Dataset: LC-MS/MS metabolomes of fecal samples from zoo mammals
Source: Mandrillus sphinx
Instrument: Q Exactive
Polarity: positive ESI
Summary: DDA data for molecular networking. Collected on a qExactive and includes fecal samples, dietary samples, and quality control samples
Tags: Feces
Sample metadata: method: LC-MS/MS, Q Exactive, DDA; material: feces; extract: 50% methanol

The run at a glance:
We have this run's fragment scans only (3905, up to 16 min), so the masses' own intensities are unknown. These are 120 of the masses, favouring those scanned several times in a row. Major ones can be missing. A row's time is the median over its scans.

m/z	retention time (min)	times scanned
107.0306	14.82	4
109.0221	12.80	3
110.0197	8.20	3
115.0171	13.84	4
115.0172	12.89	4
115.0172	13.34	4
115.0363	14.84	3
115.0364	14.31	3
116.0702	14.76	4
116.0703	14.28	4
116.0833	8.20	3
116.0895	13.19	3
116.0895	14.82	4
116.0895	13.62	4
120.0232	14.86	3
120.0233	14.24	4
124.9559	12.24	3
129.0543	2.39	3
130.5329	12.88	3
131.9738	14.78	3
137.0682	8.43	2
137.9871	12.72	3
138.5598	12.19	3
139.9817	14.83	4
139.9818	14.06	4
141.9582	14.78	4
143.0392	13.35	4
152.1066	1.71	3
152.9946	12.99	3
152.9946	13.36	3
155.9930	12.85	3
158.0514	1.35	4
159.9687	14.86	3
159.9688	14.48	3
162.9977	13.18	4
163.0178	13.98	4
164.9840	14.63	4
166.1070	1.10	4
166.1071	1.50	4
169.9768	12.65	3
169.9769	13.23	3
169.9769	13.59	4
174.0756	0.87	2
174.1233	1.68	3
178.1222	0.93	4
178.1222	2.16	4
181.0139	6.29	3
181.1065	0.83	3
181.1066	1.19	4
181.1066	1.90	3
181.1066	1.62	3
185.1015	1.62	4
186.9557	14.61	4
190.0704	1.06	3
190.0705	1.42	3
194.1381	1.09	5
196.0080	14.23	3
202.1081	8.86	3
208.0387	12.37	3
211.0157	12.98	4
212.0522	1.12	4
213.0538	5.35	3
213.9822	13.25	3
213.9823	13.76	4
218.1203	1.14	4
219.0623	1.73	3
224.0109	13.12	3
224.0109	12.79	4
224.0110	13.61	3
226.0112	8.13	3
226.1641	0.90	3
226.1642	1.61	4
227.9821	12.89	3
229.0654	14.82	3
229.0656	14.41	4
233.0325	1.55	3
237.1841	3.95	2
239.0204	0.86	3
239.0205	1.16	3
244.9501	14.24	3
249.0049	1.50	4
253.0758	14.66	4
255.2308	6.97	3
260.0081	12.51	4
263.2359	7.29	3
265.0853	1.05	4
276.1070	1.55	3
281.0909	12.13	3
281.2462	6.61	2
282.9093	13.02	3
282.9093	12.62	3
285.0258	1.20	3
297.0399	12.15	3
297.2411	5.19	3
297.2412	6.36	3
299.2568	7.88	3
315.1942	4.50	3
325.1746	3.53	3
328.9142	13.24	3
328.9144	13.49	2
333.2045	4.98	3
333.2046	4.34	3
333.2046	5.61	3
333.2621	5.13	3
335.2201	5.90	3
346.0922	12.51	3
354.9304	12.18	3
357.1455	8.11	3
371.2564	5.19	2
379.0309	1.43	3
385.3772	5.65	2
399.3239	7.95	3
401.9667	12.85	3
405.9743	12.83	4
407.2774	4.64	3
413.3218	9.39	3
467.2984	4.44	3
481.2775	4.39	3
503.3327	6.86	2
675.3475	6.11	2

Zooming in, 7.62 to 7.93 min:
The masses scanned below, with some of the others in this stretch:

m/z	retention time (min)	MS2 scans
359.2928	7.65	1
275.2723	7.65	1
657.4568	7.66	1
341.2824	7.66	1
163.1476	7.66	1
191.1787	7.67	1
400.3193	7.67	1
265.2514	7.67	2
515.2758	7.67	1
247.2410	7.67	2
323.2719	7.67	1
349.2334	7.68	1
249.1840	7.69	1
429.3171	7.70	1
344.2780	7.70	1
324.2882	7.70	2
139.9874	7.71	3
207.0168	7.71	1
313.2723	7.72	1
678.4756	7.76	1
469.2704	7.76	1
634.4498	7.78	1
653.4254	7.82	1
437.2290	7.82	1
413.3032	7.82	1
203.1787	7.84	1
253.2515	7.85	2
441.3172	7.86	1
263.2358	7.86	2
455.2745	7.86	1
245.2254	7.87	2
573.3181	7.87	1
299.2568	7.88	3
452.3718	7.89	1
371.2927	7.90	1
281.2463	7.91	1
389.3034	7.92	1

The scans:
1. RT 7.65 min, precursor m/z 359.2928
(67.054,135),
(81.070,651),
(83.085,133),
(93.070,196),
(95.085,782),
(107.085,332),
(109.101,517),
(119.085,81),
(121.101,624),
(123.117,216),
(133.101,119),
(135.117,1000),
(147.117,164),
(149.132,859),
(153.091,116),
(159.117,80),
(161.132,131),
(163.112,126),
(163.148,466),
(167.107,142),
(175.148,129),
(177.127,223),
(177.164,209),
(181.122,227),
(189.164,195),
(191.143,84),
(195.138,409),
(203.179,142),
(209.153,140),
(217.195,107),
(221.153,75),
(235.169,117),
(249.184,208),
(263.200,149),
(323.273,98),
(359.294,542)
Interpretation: Ion formula C24H39O2+; adduct and structure open. Estimated probability 1.00. Class: Steroids and steroid derivatives.
Annotated peaks: 67.054: C5H7+; 81.070: C6H9+; 83.085: C6H11+; 93.070: C7H9+; 95.085: C7H11+; 107.085: C8H11+; 109.101: C8H13+; 119.085: C9H11+; 121.101: C9H13+; 123.117: C9H15+; 133.101: C10H13+; 135.117: C10H15+; 147.117: C11H15+; 149.132: C11H17+; 153.091: C9H13O2+; 159.117: C12H15+; 161.132: C12H17+; 163.112: C11H15O+; 163.148: C12H19+; 167.107: C10H15O2+; 175.148: C13H19+; 177.127: C12H17O+; 177.164: C13H21+; 181.122: C11H17O2+; 189.164: C14H21+; 191.143: C13H19O+; 195.138: C12H19O2+; 203.179: C15H23+; 209.153: C13H21O2+; 217.195: C16H25+; 221.153: C14H21O2+; 235.169: C15H23O2+; 249.184: C16H25O2+; 263.200: C17H27O2+; 323.273: C24H35+; 359.294: C24H39O2+ (precursor)

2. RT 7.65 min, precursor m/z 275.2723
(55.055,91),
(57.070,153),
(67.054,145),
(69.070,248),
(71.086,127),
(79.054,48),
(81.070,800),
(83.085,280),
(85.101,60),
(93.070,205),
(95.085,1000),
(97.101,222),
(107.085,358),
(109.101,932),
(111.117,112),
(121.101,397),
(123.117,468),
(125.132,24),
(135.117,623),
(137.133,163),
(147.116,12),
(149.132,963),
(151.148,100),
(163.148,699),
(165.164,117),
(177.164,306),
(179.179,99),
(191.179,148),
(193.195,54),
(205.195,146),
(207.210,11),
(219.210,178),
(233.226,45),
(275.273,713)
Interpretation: Ion formula C20H35+; adduct and structure open. Estimated probability 1.00.
Annotated peaks: 55.055: C4H7+; 57.070: C4H9+; 67.054: C5H7+; 69.070: C5H9+; 71.086: C5H11+; 79.054: C6H7+; 81.070: C6H9+; 83.085: C6H11+; 85.101: C6H13+; 93.070: C7H9+; 95.085: C7H11+; 97.101: C7H13+; 107.085: C8H11+; 109.101: C8H13+; 111.117: C8H15+; 121.101: C9H13+; 123.117: C9H15+; 135.117: C10H15+; 137.133: C10H17+; 149.132: C11H17+; 151.148: C11H19+; 163.148: C12H19+; 165.164: C12H21+; 177.164: C13H21+; 179.179: C13H23+; 191.179: C14H23+; 193.195: C14H25+; 205.195: C15H25+; 219.210: C16H27+; 233.226: C17H29+; 275.273: C20H35+ (precursor)

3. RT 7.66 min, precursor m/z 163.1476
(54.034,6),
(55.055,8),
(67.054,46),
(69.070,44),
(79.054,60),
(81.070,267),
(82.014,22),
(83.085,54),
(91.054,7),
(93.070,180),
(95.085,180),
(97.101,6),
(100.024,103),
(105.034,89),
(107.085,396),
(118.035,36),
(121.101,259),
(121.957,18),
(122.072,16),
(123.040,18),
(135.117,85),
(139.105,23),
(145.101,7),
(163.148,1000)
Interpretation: Ion formula C12H19+; adduct and structure open. Estimated probability 0.99.
Annotated peaks: 67.054: C5H7+; 69.070: C5H9+; 79.054: C6H7+; 81.070: C6H9+; 83.085: C6H11+; 93.070: C7H9+; 95.085: C7H11+; 107.085: C8H11+; 121.101: C9H13+; 135.117: C10H15+; 163.148: C12H19+ (precursor)

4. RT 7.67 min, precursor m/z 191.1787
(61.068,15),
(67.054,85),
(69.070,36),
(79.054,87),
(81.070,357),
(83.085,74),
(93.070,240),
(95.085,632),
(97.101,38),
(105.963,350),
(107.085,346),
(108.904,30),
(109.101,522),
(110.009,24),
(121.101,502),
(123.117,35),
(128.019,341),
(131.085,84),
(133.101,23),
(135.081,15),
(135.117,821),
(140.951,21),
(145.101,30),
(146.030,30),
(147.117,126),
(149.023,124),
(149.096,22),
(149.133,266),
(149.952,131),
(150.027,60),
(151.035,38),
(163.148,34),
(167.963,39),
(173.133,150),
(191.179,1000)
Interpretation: Ion formula C14H23+; adduct and structure open. Estimated probability 1.00.
Annotated peaks: 67.054: C5H7+; 69.070: C5H9+; 79.054: C6H7+; 81.070: C6H9+; 83.085: C6H11+; 93.070: C7H9+; 95.085: C7H11+; 97.101: C7H13+; 107.085: C8H11+; 109.101: C8H13+; 121.101: C9H13+; 123.117: C9H15+; 135.117: C10H15+; 147.117: C11H15+; 149.133: C11H17+; 163.148: C12H19+; 191.179: C14H23+ (precursor)

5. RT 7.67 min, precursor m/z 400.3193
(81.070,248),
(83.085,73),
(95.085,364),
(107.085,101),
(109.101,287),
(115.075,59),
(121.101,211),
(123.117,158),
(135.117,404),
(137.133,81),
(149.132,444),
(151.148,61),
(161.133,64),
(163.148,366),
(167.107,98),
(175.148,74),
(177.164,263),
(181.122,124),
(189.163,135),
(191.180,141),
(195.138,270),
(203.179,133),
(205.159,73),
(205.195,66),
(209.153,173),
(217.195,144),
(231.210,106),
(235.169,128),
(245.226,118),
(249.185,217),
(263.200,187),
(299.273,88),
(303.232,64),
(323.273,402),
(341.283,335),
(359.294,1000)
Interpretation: Ion formula C26H42NO2+; adduct and structure open. Estimated probability 0.97. Class: Steroids and steroid derivatives.
Annotated peaks: 81.070: C6H9+; 83.085: C6H11+; 95.085: C7H11+; 107.085: C8H11+; 109.101: C8H13+; 115.075: C6H11O2+; 121.101: C9H13+; 123.117: C9H15+; 135.117: C10H15+; 137.133: C10H17+; 149.132: C11H17+; 151.148: C11H19+; 161.133: C12H17+; 163.148: C12H19+; 167.107: C10H15O2+; 175.148: C13H19+; 177.164: C13H21+; 181.122: C11H17O2+; 189.163: C14H21+; 191.180: C14H23+; 195.138: C12H19O2+; 203.179: C15H23+; 205.159: C14H21O+; 205.195: C15H25+; 209.153: C13H21O2+; 217.195: C16H25+; 231.210: C17H27+; 235.169: C15H23O2+; 245.226: C18H29+; 249.185: C16H25O2+; 263.200: C17H27O2+; 299.273: C22H35+; 303.232: C20H31O2+; 323.273: C24H35+; 341.283: C24H37O+; 359.294: C24H39O2+

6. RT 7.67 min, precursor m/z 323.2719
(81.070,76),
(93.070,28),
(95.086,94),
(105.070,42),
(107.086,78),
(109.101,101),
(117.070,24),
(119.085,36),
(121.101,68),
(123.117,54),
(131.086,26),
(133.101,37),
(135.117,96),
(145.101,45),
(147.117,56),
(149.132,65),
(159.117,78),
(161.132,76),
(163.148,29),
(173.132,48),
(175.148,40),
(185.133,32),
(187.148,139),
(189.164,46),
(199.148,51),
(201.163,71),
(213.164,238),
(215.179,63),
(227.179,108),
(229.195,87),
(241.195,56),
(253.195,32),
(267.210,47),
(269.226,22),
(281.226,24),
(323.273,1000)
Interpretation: Ion formula probably C24H35+. Estimated probability 0.88.
Annotated peaks: 81.070: C6H9+; 93.070: C7H9+; 95.086: C7H11+; 105.070: C8H9+; 107.086: C8H11+; 109.101: C8H13+; 117.070: C9H9+; 119.085: C9H11+; 121.101: C9H13+; 123.117: C9H15+; 131.086: C10H11+; 133.101: C10H13+; 135.117: C10H15+; 145.101: C11H13+; 147.117: C11H15+; 149.132: C11H17+; 159.117: C12H15+; 161.132: C12H17+; 163.148: C12H19+; 173.132: C13H17+; 175.148: C13H19+; 185.133: C14H17+; 187.148: C14H19+; 189.164: C14H21+; 199.148: C15H19+; 201.163: C15H21+; 213.164: C16H21+; 215.179: C16H23+; 227.179: C17H23+; 229.195: C17H25+; 241.195: C18H25+; 253.195: C19H25+; 267.210: C20H27+; 269.226: C20H29+; 281.226: C21H29+; 323.273: C24H35+ (precursor)

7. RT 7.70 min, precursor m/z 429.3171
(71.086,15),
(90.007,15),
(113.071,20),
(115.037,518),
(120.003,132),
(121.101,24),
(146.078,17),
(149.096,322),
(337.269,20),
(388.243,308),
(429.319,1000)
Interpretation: Likely formula C22H46O6 ([M+Na]+, ion C22H46NaO6+). Estimated probability 0.90.
Annotated peaks: 115.037: C3H8NaO3+; 121.101: C9H13+; 149.096: C10H13O+; 429.319: C22H46NaO6+ (precursor)

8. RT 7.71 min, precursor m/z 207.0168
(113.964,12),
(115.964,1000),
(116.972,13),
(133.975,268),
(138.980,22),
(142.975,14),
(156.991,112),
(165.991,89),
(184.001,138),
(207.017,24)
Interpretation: Reads as inorganic or metal-containing ion. Estimated probability 0.80.

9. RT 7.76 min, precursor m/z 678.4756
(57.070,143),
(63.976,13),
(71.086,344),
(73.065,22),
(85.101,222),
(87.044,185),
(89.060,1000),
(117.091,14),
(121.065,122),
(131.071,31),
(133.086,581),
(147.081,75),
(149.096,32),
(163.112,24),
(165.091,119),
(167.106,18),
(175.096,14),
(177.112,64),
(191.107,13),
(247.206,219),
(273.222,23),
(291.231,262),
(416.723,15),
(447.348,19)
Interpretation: Likely formula C35H64O11 ([M+NH4]+, ion C35H68NO11+). Estimated probability 0.99. Class: Phenol ethers.
Chance of each structure for C35H64O11 [M+NH4]+: CCCCCCCCCc1ccc(OCCOCCOCCOCCOCCOCCOCCOCCOCCOCCO)cc1: 29%; CCCCCCC(C)(C)c1ccc(OCCOCCOCCOCCOCCOCCOCCOCCOCCOCCO)cc1: 14%; CC(C)C(C)CC(C)(C)c1ccc(OCCOCCOCCOCCOCCOCCOCCOCCOCCOCCO)cc1: 6%; CC(C)CCCCCCc1ccc(OCCOCCOCCOCCOCCOCCOCCOCCOCCOCCO)cc1: 3%; other: 48%
Annotated peaks: 57.070: C4H9+; 71.086: C5H11+; 85.101: C6H13+; 87.044: C4H7O2+; 89.060: C4H9O2+; 121.065: C8H9O+; 133.086: C6H13O3+; 147.081: C10H11O+; 165.091: C10H13O2+; 177.112: C8H17O4+; 247.206: C17H27O+; 291.231: C19H31O2+

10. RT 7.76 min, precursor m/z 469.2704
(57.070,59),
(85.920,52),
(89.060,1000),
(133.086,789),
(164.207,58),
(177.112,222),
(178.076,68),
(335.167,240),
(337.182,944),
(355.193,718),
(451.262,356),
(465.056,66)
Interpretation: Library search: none. Formula: undetermined. Losses from the precursor: H2O to 451.262. Low-mass fragments fit 133.086 C6H13O3+, 89.060 C4H9O2+.

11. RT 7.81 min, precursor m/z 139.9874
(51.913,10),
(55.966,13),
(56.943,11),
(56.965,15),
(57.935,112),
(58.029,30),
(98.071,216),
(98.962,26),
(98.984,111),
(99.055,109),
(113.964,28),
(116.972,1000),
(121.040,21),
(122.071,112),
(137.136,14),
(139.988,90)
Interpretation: Reads as inorganic or metal-containing ion. A better scan would help confirm this. Estimated probability 0.78.

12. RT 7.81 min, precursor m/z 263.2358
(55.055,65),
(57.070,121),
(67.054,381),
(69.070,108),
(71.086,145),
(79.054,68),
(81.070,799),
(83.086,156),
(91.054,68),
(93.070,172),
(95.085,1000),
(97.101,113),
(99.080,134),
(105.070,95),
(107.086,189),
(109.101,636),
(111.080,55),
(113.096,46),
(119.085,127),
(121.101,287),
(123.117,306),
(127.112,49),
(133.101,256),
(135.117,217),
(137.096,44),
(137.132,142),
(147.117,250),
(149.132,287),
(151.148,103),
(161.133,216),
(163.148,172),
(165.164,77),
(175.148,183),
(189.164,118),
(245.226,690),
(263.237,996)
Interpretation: Ion formula C18H31O+; adduct and structure open. Estimated probability 1.00. Class: Fatty Acyls.
Annotated peaks: 55.055: C4H7+; 57.070: C4H9+; 67.054: C5H7+; 69.070: C5H9+; 71.086: C5H11+; 79.054: C6H7+; 81.070: C6H9+; 83.086: C6H11+; 91.054: C7H7+; 93.070: C7H9+; 95.085: C7H11+; 97.101: C7H13+; 99.080: C6H11O+; 105.070: C8H9+; 107.086: C8H11+; 109.101: C8H13+; 111.080: C7H11O+; 113.096: C7H13O+; 119.085: C9H11+; 121.101: C9H13+; 123.117: C9H15+; 127.112: C8H15O+; 133.101: C10H13+; 135.117: C10H15+; 137.096: C9H13O+; 137.132: C10H17+; 147.117: C11H15+; 149.132: C11H17+; 151.148: C11H19+; 161.133: C12H17+; 163.148: C12H19+; 165.164: C12H21+; 175.148: C13H19+; 189.164: C14H21+; 245.226: C18H29+; 263.237: C18H31O+ (precursor)

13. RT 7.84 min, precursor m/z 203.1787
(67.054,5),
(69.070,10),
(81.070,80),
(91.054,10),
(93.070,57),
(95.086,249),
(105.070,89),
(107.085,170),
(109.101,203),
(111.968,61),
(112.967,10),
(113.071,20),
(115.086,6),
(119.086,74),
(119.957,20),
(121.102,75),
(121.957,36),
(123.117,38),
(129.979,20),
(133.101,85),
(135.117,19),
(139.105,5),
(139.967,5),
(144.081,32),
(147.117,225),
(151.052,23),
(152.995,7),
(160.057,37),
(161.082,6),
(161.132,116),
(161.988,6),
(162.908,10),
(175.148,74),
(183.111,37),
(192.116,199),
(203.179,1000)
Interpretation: Ion formula C15H23+; adduct and structure open. Estimated probability 1.00.
Annotated peaks: 69.070: C5H9+; 81.070: C6H9+; 91.054: C7H7+; 93.070: C7H9+; 95.086: C7H11+; 105.070: C8H9+; 107.085: C8H11+; 109.101: C8H13+; 119.086: C9H11+; 121.102: C9H13+; 123.117: C9H15+; 133.101: C10H13+; 135.117: C10H15+; 147.117: C11H15+; 161.132: C12H17+; 175.148: C13H19+; 203.179: C15H23+ (precursor)

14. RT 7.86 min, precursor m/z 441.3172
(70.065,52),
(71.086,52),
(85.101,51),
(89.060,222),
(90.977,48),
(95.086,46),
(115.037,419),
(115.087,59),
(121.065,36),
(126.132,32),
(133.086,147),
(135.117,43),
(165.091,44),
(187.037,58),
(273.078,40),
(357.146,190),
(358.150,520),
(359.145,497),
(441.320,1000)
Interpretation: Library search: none. Formula: undetermined. Low-mass fragments fit 135.117 C10H15+, 133.086 C6H13O3+, 115.087 C5H11N2O+, 95.086 C7H11+, 89.060 C4H9O2+, 85.101 C6H13+, 71.086 C5H11+, 70.065 C4H8N+.

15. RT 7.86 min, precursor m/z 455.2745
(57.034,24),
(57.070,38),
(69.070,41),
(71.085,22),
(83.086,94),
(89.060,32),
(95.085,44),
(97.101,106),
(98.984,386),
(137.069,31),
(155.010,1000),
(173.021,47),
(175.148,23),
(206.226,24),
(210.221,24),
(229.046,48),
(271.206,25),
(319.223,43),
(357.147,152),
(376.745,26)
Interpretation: Likely formula C21H43O8P ([M+H]+, ion C21H44O8P+). Estimated probability 0.96. Class: Glycerophospholipids.
Annotated peaks: 69.070: C5H9+; 83.086: C6H11+; 95.085: C7H11+; 97.101: C7H13+; 98.984: H4O4P+; 155.010: C3H8O5P+; 173.021: C3H10O6P+; 229.046: C6H14O7P+

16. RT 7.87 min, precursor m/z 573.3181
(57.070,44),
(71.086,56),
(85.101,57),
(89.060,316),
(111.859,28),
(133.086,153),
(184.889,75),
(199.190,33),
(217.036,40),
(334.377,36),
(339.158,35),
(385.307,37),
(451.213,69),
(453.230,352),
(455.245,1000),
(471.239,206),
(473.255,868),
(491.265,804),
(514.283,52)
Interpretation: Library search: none. Formula: undetermined. Low-mass fragments fit 133.086 C6H13O3+, 89.060 C4H9O2+, 85.101 C6H13+, 71.086 C5H11+.

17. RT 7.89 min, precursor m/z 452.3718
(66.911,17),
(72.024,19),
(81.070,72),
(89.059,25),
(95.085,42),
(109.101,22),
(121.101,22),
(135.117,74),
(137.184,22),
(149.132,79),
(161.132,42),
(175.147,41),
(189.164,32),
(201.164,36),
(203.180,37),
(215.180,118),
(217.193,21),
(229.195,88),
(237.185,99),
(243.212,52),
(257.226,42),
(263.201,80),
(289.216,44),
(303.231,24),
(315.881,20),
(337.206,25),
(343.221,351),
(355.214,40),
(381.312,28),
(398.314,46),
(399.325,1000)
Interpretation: Likely formula C27H46O4 ([M+NH4]+, ion C27H50NO4+). Estimated probability 0.88. Class: Steroids and steroid derivatives.
Chance of each structure for C27H46O4 [M+NH4]+: 3beta,7beta-Dihydroxy-5beta-cholestan-26-oic acid, CC(CCCC(C)C1CCC2C3C(O)CC4CC(O)CCC4(C)C3CCC12C)C(=O)O: 29%; 3beta,12alpha-Dihydroxy-5beta-cholestan-26-oic acid, CC(CCCC(C)C1CCC2C3CCC4CC(O)CCC4(C)C3CC(O)C12C)C(=O)O: 10%; other: 61%
Annotated peaks: 81.070: C6H9+; 95.085: C7H11+; 135.117: C10H15+; 149.132: C11H17+; 161.132: C12H17+; 175.147: C13H19+; 215.180: C16H23+; 229.195: C17H25+; 237.185: C15H25O2+; 263.201: C17H27O2+; 399.325: C27H43O2+

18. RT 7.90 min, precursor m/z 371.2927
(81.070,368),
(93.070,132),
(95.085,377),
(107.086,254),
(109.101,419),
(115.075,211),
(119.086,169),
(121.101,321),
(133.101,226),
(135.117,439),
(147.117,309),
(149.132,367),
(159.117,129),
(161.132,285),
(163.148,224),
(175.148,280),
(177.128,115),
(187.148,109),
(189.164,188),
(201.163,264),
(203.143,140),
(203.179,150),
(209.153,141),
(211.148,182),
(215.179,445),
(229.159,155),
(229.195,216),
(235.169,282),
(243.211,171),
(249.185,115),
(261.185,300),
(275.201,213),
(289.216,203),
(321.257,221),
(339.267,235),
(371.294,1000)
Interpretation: Ion formula C25H39O2+; adduct and structure open. Estimated probability 1.00. Class: Steroids and steroid derivatives.
Annotated peaks: 81.070: C6H9+; 93.070: C7H9+; 95.085: C7H11+; 107.086: C8H11+; 109.101: C8H13+; 115.075: C6H11O2+; 119.086: C9H11+; 121.101: C9H13+; 133.101: C10H13+; 135.117: C10H15+; 147.117: C11H15+; 149.132: C11H17+; 159.117: C12H15+; 161.132: C12H17+; 163.148: C12H19+; 175.148: C13H19+; 177.128: C12H17O+; 187.148: C14H19+; 189.164: C14H21+; 201.163: C15H21+; 203.143: C14H19O+; 203.179: C15H23+; 209.153: C13H21O2+; 211.148: C16H19+; 215.179: C16H23+; 229.159: C16H21O+; 229.195: C17H25+; 235.169: C15H23O2+; 243.211: C18H27+; 249.185: C16H25O2+; 261.185: C17H25O2+; 275.201: C18H27O2+; 289.216: C19H29O2+; 321.257: C24H33+; 339.267: C24H35O+; 371.294: C25H39O2+ (precursor)

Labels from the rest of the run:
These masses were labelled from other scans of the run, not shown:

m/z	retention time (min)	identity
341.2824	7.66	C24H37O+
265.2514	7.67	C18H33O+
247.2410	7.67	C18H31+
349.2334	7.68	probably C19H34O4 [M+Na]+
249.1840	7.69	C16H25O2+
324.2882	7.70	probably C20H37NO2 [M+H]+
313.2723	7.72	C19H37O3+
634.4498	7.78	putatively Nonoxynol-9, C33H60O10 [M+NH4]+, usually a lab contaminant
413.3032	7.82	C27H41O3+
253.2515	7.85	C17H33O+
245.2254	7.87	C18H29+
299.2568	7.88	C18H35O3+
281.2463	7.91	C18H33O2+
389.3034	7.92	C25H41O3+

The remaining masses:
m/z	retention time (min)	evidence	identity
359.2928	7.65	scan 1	C24H39O2+
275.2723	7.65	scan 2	C20H35+
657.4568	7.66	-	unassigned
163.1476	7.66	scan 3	C12H19+
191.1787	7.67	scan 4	C14H23+
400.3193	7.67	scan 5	C26H42NO2+
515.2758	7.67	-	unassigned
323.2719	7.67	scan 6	tentatively C24H35+
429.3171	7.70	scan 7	probably C22H46O6 [M+Na]+
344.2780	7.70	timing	probably [M+NH4]+ of the molecule that gives 349.2334 (C19H34O4)
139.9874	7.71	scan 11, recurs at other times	probably an inorganic or metal-containing ion (perhaps background, or a peak's tail)
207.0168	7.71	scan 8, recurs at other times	probably an inorganic or metal-containing ion (perhaps background, or a peak's tail)
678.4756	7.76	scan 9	probably C35H64O11 [M+NH4]+
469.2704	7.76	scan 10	unassigned
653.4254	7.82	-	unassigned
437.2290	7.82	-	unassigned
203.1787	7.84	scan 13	C15H23+
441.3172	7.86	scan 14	unassigned
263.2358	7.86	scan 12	C18H31O+
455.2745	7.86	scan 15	probably C21H43O8P [M+H]+
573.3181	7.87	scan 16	unassigned
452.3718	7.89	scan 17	probably C27H46O4 [M+NH4]+
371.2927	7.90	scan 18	C25H39O2+

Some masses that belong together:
- At 7.68 min, 2 masses probably come from one molecule, C19H34O4: 349.2334 [M+Na]+ and 344.2780 [M+NH4]+.